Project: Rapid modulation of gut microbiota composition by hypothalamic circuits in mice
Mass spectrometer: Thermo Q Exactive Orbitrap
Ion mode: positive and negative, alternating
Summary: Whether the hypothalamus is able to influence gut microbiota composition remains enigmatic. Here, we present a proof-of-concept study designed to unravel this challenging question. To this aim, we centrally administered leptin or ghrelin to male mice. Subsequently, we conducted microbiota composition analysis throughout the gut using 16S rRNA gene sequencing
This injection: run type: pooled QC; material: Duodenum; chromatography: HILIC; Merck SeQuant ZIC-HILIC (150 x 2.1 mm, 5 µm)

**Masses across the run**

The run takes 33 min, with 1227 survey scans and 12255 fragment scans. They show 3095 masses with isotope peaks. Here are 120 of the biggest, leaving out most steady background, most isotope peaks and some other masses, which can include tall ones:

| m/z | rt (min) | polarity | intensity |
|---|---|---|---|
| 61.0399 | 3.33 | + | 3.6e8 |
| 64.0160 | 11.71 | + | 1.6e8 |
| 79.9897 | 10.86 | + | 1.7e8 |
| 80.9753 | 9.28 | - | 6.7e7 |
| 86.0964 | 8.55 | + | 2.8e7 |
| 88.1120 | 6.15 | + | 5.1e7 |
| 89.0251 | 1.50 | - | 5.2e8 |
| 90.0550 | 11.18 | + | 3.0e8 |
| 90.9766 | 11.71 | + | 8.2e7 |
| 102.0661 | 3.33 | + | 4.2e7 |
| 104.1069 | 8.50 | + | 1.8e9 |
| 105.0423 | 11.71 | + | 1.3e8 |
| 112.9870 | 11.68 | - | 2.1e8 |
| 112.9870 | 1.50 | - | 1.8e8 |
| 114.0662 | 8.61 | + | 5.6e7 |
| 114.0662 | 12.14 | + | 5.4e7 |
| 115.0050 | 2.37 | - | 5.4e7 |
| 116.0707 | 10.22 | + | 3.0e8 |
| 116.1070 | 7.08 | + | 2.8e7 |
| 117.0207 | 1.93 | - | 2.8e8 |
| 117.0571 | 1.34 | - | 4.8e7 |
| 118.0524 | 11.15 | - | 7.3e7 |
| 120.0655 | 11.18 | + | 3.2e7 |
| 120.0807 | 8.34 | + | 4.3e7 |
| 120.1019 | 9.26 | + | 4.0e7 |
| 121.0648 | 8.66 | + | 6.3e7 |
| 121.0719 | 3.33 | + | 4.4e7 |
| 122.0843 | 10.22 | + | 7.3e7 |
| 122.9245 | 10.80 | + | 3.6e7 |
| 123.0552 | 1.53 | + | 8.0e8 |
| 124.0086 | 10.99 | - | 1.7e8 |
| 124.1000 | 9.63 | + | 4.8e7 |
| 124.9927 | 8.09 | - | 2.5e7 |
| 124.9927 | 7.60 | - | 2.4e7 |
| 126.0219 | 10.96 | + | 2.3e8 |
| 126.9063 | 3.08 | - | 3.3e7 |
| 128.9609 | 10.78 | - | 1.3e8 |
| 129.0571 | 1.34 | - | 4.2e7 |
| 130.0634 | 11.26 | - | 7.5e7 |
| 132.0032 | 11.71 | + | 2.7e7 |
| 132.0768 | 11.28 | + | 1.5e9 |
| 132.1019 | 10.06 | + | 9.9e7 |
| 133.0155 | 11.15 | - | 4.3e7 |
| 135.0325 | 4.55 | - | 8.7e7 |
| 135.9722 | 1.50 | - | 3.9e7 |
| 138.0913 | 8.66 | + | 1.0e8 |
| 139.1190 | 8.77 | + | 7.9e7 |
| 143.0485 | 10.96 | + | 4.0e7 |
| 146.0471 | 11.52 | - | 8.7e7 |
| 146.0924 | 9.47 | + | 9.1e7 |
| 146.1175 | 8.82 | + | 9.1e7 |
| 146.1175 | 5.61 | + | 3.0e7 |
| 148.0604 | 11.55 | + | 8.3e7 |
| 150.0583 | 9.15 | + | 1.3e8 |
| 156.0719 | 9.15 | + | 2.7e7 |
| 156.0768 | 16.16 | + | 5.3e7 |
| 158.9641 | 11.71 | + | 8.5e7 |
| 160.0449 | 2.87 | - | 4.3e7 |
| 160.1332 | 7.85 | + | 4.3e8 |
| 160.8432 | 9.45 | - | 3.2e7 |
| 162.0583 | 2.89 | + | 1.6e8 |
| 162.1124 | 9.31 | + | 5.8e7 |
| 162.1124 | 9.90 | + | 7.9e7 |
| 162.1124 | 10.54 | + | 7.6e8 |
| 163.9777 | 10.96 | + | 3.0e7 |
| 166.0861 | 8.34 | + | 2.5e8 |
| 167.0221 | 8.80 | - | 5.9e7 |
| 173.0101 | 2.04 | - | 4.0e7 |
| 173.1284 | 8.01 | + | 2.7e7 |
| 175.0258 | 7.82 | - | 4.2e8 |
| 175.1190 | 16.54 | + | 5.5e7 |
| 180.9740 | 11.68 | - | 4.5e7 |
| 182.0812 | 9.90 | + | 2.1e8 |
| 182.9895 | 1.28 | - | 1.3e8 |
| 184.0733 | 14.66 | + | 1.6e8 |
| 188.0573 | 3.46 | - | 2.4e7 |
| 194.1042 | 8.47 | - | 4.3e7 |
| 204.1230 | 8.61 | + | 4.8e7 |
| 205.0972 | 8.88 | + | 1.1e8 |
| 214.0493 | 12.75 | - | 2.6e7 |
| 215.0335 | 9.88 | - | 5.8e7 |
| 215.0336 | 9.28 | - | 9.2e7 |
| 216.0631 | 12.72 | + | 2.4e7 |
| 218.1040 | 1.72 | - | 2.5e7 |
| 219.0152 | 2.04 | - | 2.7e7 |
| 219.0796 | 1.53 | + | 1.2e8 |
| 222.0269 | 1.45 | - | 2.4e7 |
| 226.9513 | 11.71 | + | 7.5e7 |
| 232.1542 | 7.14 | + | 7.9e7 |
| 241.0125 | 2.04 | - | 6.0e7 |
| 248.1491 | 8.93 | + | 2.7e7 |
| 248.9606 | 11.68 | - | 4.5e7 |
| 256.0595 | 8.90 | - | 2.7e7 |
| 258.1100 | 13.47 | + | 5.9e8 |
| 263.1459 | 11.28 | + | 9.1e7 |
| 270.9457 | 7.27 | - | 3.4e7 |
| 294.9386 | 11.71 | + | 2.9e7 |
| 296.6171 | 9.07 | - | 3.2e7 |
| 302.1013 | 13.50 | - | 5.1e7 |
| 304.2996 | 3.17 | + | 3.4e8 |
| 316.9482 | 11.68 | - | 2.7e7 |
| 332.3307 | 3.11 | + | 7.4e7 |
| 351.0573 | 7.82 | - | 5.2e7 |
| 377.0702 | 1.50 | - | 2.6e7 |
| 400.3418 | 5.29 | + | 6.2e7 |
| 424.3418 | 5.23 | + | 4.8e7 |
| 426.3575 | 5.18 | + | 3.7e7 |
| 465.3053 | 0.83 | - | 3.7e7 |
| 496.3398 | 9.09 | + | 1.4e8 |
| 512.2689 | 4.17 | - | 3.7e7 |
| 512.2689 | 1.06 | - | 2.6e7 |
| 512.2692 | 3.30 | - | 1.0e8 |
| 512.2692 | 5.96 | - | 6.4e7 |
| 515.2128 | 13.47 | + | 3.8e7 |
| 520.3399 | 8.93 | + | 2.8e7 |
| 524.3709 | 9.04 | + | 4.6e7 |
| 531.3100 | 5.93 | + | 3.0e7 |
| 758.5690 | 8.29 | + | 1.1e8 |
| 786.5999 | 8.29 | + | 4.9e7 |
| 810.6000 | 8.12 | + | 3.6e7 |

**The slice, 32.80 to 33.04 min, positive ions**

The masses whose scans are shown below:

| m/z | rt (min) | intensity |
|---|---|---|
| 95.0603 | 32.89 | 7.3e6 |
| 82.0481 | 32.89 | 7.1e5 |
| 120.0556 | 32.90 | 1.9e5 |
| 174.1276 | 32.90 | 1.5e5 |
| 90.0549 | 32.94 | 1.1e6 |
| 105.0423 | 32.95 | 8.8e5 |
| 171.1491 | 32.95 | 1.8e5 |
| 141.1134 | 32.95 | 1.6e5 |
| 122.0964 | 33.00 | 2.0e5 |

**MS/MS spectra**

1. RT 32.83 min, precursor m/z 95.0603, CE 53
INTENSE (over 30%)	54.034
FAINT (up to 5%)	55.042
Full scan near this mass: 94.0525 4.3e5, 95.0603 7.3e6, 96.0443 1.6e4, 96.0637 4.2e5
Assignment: Composition C5H7N2+; not identified further.
Fragment ions:
54.034 = C3H4N+ (loss of C2H3N)

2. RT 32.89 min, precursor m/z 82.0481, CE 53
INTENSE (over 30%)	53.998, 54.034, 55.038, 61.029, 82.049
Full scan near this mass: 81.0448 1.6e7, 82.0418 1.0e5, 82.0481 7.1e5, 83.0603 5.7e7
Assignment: Composition C4H5N2+; not identified further. The selected precursor is its M+1 isotope peak.

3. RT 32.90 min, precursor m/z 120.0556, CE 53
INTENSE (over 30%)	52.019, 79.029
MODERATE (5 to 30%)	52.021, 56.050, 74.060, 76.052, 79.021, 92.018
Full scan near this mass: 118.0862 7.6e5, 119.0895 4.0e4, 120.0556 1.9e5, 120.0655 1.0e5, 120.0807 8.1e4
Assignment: Composition C6H6N3+; not identified further. A better scan would help confirm this. The spectrum may be mixed.
Fragment ions:
79.029 = C4H3N2+ (loss of C2H3N)
52.019 = C3H2N+ (loss of C3H4N2)

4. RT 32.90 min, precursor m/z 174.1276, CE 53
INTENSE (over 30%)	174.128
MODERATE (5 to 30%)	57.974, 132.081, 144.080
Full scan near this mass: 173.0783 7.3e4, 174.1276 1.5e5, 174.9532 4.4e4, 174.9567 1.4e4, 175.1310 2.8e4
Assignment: C12H16N+; most likely C12H15N as [M+H]+. No structure assigned.
Fragment ions:
174.128 = C12H16N+ precursor
144.080 = C10H10N+ (loss of C2H6)
132.081 = C9H10N+ (loss of C3H6)
Ranked candidates for C12H17NO [M+H-H2O]+:
Pentedrone, CCCC(NC)C(=O)c1ccccc1: 0.10
something else: 0.90

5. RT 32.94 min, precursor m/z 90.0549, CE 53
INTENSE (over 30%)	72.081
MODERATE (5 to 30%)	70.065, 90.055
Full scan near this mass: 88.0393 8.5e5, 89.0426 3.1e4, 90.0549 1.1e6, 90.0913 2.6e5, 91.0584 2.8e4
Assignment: Composition C3H8NO2+; not identified further. Some main peaks are unassigned, so the spectrum may be mixed.

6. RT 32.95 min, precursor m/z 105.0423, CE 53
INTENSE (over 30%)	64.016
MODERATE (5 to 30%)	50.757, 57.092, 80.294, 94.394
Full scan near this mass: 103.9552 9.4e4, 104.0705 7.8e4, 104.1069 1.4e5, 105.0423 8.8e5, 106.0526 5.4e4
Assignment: Composition C4H6N2Na+; not identified further. This ion alone may not settle the call.
Fragment ions:
64.016 = C2H3NNa+ (loss of C2H3N)

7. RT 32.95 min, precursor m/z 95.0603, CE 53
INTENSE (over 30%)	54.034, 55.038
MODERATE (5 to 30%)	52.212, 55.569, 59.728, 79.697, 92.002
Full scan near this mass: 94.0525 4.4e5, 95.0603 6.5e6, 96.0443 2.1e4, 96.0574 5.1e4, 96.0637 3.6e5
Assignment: Composition C5H7N2+; not identified further. Some main peaks are unassigned, so the spectrum may be mixed.

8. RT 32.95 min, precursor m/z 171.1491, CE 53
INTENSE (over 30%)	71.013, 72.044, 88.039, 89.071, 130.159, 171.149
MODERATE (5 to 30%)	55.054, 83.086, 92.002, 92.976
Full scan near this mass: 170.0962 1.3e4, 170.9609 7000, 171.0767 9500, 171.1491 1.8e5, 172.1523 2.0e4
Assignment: Composition C9H19N2O+; not identified further. A better scan would help confirm this. Some main peaks are unassigned, so the spectrum may be mixed.

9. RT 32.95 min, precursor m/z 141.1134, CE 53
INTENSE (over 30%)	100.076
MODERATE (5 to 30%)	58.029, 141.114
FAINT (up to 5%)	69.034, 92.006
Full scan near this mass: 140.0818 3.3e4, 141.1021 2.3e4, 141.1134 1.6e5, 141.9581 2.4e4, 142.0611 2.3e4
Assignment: Tentative composition C6H13N4+.

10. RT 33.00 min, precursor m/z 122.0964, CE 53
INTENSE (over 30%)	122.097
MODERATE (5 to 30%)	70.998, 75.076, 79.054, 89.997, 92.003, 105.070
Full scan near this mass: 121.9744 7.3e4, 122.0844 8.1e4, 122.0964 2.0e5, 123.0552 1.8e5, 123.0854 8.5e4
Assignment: Composition C8H12N+; not identified further.

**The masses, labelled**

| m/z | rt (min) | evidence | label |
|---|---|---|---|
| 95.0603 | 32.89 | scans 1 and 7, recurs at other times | C5H7N2+ (perhaps background, or a peak's tail) |
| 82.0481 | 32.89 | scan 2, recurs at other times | perhaps an isotope peak of C4H5N2+ (perhaps background, or a peak's tail) |
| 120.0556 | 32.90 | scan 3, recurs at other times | probably C6H6N3+ (the spectrum may be mixed) (perhaps background, or a peak's tail) |
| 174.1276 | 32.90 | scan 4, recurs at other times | probably C12H15N [M+H]+ (perhaps background, or a peak's tail) |
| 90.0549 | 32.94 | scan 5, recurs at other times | probably C3H8NO2+ (the spectrum may be mixed) (perhaps background, or a peak's tail) |
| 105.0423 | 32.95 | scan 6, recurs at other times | probably C4H6N2Na+ (perhaps background, or a peak's tail) |
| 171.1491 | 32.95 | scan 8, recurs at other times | probably C9H19N2O+ (the spectrum may be mixed) (perhaps background, or a peak's tail) |
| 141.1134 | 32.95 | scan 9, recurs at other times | tentatively C6H13N4+ (perhaps background, or a peak's tail) |
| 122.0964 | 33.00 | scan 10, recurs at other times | probably C8H12N+ (perhaps background, or a peak's tail) |